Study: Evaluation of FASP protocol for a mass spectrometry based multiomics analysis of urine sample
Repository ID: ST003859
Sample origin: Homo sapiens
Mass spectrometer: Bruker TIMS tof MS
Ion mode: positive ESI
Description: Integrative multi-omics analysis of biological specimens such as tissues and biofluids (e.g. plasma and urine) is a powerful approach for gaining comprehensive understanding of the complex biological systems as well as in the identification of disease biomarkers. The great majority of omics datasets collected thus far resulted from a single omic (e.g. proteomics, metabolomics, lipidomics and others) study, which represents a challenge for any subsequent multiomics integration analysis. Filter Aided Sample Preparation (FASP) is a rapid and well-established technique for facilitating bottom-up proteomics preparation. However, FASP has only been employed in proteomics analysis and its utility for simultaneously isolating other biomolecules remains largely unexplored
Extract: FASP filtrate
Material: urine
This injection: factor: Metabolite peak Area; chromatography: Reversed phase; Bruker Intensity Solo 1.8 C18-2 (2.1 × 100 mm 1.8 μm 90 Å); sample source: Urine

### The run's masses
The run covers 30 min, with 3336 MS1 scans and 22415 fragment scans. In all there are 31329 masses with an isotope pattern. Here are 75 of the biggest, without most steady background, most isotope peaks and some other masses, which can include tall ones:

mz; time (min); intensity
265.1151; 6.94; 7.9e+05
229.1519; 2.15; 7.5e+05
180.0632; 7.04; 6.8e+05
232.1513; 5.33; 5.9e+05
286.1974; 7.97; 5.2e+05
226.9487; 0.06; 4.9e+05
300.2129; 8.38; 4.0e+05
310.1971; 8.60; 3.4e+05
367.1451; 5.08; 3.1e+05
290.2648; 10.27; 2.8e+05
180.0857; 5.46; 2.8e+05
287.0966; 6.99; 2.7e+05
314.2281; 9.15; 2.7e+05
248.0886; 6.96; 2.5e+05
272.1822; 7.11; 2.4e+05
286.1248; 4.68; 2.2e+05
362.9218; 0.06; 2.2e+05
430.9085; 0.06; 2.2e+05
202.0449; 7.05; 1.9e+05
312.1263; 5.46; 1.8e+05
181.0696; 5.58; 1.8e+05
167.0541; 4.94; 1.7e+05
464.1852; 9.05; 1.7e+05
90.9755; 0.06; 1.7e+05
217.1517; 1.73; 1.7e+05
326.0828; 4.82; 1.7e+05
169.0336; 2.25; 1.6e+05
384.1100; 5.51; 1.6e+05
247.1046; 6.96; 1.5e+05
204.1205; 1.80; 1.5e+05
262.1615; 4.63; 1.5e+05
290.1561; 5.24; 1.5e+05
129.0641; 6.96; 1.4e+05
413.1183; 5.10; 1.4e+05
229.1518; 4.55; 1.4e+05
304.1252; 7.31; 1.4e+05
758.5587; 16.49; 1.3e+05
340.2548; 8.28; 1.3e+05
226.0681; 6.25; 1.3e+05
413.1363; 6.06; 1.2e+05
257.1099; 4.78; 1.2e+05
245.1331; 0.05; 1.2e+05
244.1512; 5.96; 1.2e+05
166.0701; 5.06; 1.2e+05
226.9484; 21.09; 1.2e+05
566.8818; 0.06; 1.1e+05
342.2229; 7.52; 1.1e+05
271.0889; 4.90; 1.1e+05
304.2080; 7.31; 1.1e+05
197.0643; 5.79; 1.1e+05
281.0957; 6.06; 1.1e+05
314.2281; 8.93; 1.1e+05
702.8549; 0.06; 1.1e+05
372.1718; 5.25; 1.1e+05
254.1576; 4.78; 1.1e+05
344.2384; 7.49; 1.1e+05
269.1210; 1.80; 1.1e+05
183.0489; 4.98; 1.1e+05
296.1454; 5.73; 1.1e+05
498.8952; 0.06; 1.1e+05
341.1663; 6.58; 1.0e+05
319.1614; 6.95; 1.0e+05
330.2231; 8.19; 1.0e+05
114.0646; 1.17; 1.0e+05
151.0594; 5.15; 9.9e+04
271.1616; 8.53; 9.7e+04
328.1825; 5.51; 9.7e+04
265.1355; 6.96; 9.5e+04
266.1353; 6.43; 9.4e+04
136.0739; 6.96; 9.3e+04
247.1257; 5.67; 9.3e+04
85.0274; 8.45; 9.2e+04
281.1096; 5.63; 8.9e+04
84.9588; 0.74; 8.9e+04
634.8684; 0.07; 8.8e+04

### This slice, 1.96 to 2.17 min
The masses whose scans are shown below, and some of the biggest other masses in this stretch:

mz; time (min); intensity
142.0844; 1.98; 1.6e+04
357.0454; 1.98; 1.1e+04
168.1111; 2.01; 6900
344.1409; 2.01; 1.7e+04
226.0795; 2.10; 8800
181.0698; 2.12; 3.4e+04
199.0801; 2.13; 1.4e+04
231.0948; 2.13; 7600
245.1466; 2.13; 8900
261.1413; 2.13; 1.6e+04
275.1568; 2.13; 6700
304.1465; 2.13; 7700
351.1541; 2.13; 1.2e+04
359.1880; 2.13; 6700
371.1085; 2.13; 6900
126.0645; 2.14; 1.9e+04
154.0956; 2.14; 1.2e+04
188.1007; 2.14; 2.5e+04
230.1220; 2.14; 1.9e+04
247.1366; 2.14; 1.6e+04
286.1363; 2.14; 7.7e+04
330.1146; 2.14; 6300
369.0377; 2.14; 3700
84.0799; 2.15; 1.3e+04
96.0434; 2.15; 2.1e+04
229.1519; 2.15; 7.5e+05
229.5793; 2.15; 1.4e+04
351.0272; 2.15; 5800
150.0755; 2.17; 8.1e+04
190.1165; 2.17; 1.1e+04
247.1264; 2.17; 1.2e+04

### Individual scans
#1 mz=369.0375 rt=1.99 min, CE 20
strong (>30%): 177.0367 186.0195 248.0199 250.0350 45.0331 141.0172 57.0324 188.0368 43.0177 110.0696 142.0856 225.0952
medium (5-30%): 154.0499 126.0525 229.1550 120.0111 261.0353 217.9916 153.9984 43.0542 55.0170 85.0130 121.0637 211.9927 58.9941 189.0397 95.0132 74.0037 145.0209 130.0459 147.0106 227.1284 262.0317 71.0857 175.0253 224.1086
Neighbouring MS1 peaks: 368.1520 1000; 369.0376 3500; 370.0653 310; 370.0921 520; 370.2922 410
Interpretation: Low-mass fragments fit 71.0857 C5H11+, 57.0324 C3H5O+, 55.0170 C3H3O+, 45.0331 C2H5O+, 43.0542 C3H7+, 43.0177 C2H3O+. No formula scored well. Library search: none.

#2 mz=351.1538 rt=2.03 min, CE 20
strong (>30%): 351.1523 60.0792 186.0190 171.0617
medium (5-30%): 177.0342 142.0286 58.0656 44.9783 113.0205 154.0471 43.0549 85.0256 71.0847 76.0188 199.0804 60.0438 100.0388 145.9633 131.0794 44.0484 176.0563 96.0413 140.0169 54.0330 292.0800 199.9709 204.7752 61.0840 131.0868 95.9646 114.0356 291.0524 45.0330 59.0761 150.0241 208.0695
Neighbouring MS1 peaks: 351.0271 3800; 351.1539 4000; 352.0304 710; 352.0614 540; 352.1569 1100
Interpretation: Low-mass fragments fit 131.0794 C5H11N2O2+, 71.0847 C5H11+, 60.0792 C3H10N+, 60.0438 C2H6NO+, 58.0656 C3H8N+, 54.0330 C3H4N+, 45.0330 C2H5O+, 44.0484 C2H6N+, 43.0549 C3H7+. No formula scored well. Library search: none. The spectrum may be mixed.

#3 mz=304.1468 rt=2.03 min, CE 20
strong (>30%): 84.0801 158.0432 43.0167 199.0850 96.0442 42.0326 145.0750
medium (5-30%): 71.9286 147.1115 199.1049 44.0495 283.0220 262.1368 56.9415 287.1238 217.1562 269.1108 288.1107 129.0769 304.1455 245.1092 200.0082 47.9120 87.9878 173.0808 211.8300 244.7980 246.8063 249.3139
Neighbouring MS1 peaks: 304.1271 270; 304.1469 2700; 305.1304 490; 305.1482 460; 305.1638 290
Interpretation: Ion formula probably C12H22N3O6+. This scan alone may not settle the call. (p = 0.77).
Annotated peaks: 42.0326 = C2H4N+ | 43.0167 = C2H3O+ | 44.0495 = C2H6N+ | 84.0801 = C5H10N+ | 96.0442 = C5H6NO+ | 145.0750 = C9H9N2+ | 147.1115 = C6H15N2O2+ | 158.0432 = C6H8NO4+ | 173.0808 = C8H13O4+ | 199.1049 = C9H15N2O3+ | 245.1092 = C10H17N2O5+ (loss of C2H5NO) | 262.1368 = C10H20N3O5+ (loss of C2H2O) | 269.1108 = C12H17N2O5+ (loss of H2O + NH3) | 287.1238 = C12H19N2O6+ (loss of NH3) | 304.1455 = C12H22N3O6+ precursor

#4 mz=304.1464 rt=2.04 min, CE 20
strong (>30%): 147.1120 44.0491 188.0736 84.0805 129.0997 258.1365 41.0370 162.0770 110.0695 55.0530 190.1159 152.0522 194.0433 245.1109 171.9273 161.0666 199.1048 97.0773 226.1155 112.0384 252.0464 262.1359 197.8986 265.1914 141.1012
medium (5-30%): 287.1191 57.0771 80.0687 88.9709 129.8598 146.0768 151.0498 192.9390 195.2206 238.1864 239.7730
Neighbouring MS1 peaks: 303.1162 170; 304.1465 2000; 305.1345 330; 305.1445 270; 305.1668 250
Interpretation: Ion formula probably C12H22N3O6+. This scan alone may not settle the call. (p = 0.75).
Annotated peaks: 41.0370 = C3H5+ | 44.0491 = C2H6N+ | 55.0530 = C4H7+ | 84.0805 = C5H10N+ | 97.0773 = C5H9N2+ | 110.0695 = C5H8N3+ | 112.0384 = C5H6NO2+ | 129.0997 = C6H13N2O+ | 141.1012 = C7H13N2O+ | 147.1120 = C6H15N2O2+ | 151.0498 = C7H7N2O2+ | 162.0770 = C6H12NO4+ | 190.1159 = C7H16N3O3+ | 194.0433 = C9H8NO4+ | 199.1048 = C9H15N2O3+ | 226.1155 = C10H16N3O3+ (loss of C2H6O3) | 245.1109 = C10H17N2O5+ (loss of C2H5NO) | 262.1359 = C10H20N3O5+ (loss of C2H2O) | 287.1191 = C12H19N2O6+ (loss of NH3)

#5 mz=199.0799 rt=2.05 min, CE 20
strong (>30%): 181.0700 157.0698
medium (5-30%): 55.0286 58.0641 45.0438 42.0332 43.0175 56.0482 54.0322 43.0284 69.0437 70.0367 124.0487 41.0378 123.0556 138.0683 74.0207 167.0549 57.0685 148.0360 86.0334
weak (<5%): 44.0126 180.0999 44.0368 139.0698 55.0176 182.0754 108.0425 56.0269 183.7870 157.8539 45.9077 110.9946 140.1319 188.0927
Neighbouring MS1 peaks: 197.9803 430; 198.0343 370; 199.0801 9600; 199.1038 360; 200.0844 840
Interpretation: Tentatively 5-Acetylamino-6-amino-3-methyluracil, CC(=O)Nc1c(N)[nH]c(=O)n(C)c1=O (C7H10N4O3, [M+H]+). (p = 0.61).
Structure candidates for C7H10N4O3 [M+H]+, most likely first: 61% 5-Acetylamino-6-amino-3-methyluracil, CC(=O)Nc1c(N)[nH]c(=O)n(C)c1=O | 39% none of these
Annotated peaks: 41.0378 = C3H5+ | 42.0332 = C2H4N+ | 43.0175 = C2H3O+ | 44.0126 = CH2NO+ | 54.0322 = C3H4N+ | 55.0176 = C3H3O+ | 55.0286 = C2H3N2+ | 56.0482 = C3H6N+ | 57.0685 = C4H9+ | 58.0641 = C3H8N+ | 69.0437 = C3H5N2+ | 123.0556 = C6H7N2O+ (loss of CH4N2O2) | 124.0487 = C5H6N3O+ (loss of C2H5NO2) | 157.0698 = C5H9N4O2+ (loss of C2H2O) | 167.0549 = C6H7N4O2+ (loss of CH4O) | 181.0700 = C7H9N4O2+ (loss of H2O)

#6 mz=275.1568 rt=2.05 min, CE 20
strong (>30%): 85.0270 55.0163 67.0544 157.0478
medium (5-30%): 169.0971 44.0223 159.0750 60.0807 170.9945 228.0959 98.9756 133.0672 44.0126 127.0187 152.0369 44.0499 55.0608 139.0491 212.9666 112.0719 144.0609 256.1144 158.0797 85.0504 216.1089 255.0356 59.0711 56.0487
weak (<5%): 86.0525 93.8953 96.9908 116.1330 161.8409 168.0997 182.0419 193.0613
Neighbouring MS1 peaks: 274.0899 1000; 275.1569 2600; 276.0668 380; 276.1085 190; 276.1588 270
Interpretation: Low-mass fragments fit 67.0544 C5H7+, 60.0807 C3H10N+, 56.0487 C3H6N+, 55.0163 C3H3O+, 44.0499 C2H6N+. No formula scored well. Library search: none.

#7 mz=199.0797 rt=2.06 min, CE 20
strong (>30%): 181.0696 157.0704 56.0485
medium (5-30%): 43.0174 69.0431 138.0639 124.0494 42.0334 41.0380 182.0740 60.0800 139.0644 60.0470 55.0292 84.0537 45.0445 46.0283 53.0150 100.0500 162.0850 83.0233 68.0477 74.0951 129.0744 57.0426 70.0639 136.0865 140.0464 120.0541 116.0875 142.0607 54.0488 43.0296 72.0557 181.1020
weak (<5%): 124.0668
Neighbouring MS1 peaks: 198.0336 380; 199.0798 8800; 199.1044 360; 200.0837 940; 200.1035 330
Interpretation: The ion is C7H11N4O3+. Another ion of the same compound would help confirm this. (p = 0.91).
Annotated peaks: 41.0380 = C3H5+ | 42.0334 = C2H4N+ | 43.0174 = C2H3O+ | 46.0283 = CH4NO+ | 53.0150 = C2HN2+ | 55.0292 = C2H3N2+ | 56.0485 = C3H6N+ | 57.0426 = C2H5N2+ | 68.0477 = C4H6N+ | 69.0431 = C3H5N2+ | 70.0639 = C4H8N+ | 83.0233 = C3H3N2O+ | 84.0537 = C3H6N3+ | 100.0500 = C3H6N3O+ (loss of C4H5NO2) | 120.0541 = C6H6N3+ (loss of CH5NO3) | 124.0494 = C5H6N3O+ (loss of C2H5NO2) | 138.0639 = C6H8N3O+ (loss of CH3NO2) | 142.0607 = C5H8N3O2+ (loss of C2H3NO) | 157.0704 = C5H9N4O2+ (loss of C2H2O) | 181.0696 = C7H9N4O2+ (loss of H2O)

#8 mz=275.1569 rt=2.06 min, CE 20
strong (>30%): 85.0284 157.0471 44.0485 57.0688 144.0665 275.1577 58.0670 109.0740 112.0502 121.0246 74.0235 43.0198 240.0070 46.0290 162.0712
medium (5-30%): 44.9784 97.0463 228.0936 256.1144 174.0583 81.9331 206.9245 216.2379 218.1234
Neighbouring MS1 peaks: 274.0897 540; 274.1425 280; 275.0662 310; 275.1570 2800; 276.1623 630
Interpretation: Low-mass fragments fit 74.0235 C2H4NO2+, 57.0688 C4H9+, 44.0485 C2H6N+. No formula scored well. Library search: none.

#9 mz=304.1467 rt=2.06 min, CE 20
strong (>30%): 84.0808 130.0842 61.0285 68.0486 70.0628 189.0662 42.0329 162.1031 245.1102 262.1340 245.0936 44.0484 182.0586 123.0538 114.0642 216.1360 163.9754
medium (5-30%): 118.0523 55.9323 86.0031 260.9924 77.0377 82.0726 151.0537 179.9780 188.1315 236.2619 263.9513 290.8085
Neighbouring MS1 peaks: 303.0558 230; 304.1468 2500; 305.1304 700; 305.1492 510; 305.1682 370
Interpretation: Ion formula probably C12H22N3O6+. This scan alone may not settle the call. (p = 0.75).
Annotated peaks: 42.0329 = C2H4N+ | 44.0484 = C2H6N+ | 61.0285 = C2H5O2+ | 68.0486 = C4H6N+ | 77.0377 = C6H5+ | 84.0808 = C5H10N+ | 114.0642 = C4H8N3O+ | 123.0538 = C6H7N2O+ | 130.0842 = C6H12NO2+ | 189.0662 = C10H9N2O2+ | 245.1102 = C10H17N2O5+ (loss of C2H5NO)

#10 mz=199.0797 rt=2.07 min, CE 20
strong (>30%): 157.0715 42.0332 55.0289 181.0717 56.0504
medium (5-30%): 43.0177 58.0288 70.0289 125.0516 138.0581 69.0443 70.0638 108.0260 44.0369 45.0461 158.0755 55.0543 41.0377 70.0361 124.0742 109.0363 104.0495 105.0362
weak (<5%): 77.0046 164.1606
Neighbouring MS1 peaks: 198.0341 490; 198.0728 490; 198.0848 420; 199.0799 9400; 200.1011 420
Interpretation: The ion is C7H11N4O3+. Another ion of the same compound would help confirm this. (p = 0.91).
Annotated peaks: 41.0377 = C3H5+ | 42.0332 = C2H4N+ | 43.0177 = C2H3O+ | 55.0289 = C2H3N2+ | 55.0543 = C4H7+ | 56.0504 = C3H6N+ | 58.0288 = C2H4NO+ | 69.0443 = C3H5N2+ | 70.0289 = C3H4NO+ | 70.0638 = C4H8N+ | 157.0715 = C5H9N4O2+ (loss of C2H2O) | 181.0717 = C7H9N4O2+ (loss of H2O)

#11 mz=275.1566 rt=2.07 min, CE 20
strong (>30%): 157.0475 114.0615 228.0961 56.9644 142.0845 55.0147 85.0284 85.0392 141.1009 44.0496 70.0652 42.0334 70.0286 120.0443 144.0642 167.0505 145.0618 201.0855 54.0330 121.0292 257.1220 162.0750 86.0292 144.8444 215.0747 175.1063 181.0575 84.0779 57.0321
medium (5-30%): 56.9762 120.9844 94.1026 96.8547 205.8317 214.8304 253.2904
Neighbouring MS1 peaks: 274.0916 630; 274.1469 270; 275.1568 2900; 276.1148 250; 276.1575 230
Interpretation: Low-mass fragments fit 85.0392 C3H5N2O+, 70.0652 C4H8N+, 70.0286 C3H4NO+, 57.0321 C3H5O+, 54.0330 C3H4N+, 44.0496 C2H6N+, 42.0334 C2H4N+. No formula scored well. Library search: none.

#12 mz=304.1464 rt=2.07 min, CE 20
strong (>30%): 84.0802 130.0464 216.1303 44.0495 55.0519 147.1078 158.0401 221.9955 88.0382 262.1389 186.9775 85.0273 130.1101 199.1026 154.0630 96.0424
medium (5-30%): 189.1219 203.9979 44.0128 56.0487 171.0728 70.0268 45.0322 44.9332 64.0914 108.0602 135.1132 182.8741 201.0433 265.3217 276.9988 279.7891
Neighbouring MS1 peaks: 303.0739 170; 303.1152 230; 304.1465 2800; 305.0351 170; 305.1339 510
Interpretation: Ion formula probably C12H22N3O6+. This scan alone may not settle the call. (p = 0.71).
Annotated peaks: 44.0128 = CH2NO+ | 44.0495 = C2H6N+ | 45.0322 = C2H5O+ | 56.0487 = C3H6N+ | 70.0268 = C3H4NO+ | 84.0802 = C5H10N+ | 85.0273 = C4H5O2+ | 88.0382 = C3H6NO2+ | 96.0424 = C5H6NO+ | 135.1132 = C5H15N2O2+ | 154.0630 = C11H8N+ | 189.1219 = C8H17N2O3+ | 262.1389 = C10H20N3O5+ (loss of C2H2O)

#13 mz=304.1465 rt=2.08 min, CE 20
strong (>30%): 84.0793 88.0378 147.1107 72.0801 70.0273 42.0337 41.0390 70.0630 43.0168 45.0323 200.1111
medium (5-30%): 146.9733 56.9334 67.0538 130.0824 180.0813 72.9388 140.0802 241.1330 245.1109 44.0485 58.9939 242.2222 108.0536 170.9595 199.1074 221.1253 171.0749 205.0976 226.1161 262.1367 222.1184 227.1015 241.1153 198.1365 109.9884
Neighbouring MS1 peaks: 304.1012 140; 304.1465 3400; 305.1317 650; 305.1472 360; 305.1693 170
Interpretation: Ion formula probably C12H22N3O6+. This scan alone may not settle the call. (p = 0.74).
Annotated peaks: 41.0390 = C3H5+ | 42.0337 = C2H4N+ | 43.0168 = C2H3O+ | 44.0485 = C2H6N+ | 45.0323 = C2H5O+ | 67.0538 = C5H7+ | 70.0273 = C3H4NO+ | 70.0630 = C4H8N+ | 72.0801 = C4H10N+ | 84.0793 = C5H10N+ | 88.0378 = C3H6NO2+ | 108.0536 = C5H6N3+ | 109.9884 = C4NO3+ | 140.0802 = C6H10N3O+ | 147.1107 = C6H15N2O2+ | 171.0749 = C7H11N2O3+ | 199.1074 = C9H15N2O3+ | 205.0976 = C11H13N2O2+ | 226.1161 = C10H16N3O3+ (loss of C2H6O3) | 227.1015 = C10H15N2O4+ (loss of C2H7NO2) | 241.1153 = C11H17N2O4+ (loss of CH5NO2) | 245.1109 = C10H17N2O5+ (loss of C2H5NO) | 262.1367 = C10H20N3O5+ (loss of C2H2O)

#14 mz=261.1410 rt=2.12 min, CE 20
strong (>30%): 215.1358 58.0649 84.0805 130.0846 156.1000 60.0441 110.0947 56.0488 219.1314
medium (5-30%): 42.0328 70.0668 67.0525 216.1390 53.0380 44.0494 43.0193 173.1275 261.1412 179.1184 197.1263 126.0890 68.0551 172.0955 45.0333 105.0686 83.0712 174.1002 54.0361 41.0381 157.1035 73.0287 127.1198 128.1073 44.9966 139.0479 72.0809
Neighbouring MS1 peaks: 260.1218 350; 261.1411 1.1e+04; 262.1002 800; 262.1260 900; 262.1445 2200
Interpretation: Ion formula probably C11H21N2O5+. (p = 0.81). Class: Carboxylic acids and derivatives.
Structure candidates for C11H20N2O5 [M+H]+, most likely first: 14% CC(=O)NC(CCCCNC(C)C(=O)O)C(=O)O | 86% none of these
Annotated peaks: 41.0381 = C3H5+ | 42.0328 = C2H4N+ | 43.0193 = C2H3O+ | 44.0494 = C2H6N+ | 44.9966 = CHO2+ | 45.0333 = C2H5O+ | 53.0380 = C4H5+ | 56.0488 = C3H6N+ | 58.0649 = C3H8N+ | 60.0441 = C2H6NO+ | 67.0525 = C5H7+ | 72.0809 = C4H10N+ | 73.0287 = C3H5O2+ | 84.0805 = C5H10N+ | 105.0686 = C8H9+ | 110.0947 = C7H12N+ | 126.0890 = C7H12NO+ | 128.1073 = C7H14NO+ | 130.0846 = C6H12NO2+ | 139.0479 = C6H7N2O2+ | 156.1000 = C8H14NO2+ | 172.0955 = C8H14NO3+ (loss of C3H7NO2) | 173.1275 = C8H17N2O2+ (loss of C3H4O3) | 179.1184 = C10H15N2O+ | 197.1263 = C10H17N2O2+ (loss of CH2O2 + H2O) | 215.1358 = C10H19N2O3+ (loss of CH2O2) | 219.1314 = C9H19N2O4+ (loss of C2H2O) | 261.1412 = C11H21N2O5+ precursor

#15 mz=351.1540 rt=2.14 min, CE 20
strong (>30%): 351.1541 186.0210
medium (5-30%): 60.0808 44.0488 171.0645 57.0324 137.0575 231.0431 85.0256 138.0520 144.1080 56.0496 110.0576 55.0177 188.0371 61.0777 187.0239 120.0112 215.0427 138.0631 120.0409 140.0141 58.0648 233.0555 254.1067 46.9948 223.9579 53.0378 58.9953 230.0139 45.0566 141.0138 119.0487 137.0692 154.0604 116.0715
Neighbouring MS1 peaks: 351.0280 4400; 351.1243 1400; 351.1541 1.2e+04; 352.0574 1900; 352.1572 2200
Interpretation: Low-mass fragments fit 116.0715 C5H10NO2+, 60.0808 C3H10N+, 58.0648 C3H8N+, 57.0324 C3H5O+, 56.0496 C3H6N+, 55.0177 C3H3O+, 44.0488 C2H6N+. No formula scored well. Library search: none.

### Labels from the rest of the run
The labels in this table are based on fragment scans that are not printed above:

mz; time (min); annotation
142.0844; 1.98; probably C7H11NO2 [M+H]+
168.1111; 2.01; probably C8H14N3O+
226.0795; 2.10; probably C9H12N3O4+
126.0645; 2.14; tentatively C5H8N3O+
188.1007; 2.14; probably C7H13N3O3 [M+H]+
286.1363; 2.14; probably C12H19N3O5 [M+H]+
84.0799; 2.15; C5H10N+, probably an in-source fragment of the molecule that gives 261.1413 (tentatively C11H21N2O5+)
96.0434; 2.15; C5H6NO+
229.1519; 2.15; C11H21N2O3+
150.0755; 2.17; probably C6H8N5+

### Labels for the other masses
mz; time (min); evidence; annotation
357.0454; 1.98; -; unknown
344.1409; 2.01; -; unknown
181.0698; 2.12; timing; probably [M+H-H2O]+ of the molecule that gives 199.0801 (tentatively 5-Acetylamino-6-amino-3-methyluracil)
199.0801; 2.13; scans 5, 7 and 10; tentatively 5-Acetylamino-6-amino-3-methyluracil, C7H10N4O3 [M+H]+
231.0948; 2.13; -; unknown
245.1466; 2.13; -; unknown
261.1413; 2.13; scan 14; tentatively C11H21N2O5+
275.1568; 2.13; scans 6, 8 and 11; unknown
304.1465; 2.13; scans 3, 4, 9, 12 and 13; tentatively C12H22N3O6+
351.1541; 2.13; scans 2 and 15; unknown
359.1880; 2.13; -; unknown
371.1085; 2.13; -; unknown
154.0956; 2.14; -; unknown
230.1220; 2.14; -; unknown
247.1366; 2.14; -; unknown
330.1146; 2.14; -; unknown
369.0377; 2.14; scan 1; unknown
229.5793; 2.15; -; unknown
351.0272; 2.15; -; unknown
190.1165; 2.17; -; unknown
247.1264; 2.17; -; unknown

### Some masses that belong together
- At 2.13 min, 2 masses probably come from one molecule, tentatively 5-Acetylamino-6-amino-3-methyluracil (C7H10N4O3): 199.0801 [M+H]+ and 181.0698 [M+H-H2O]+.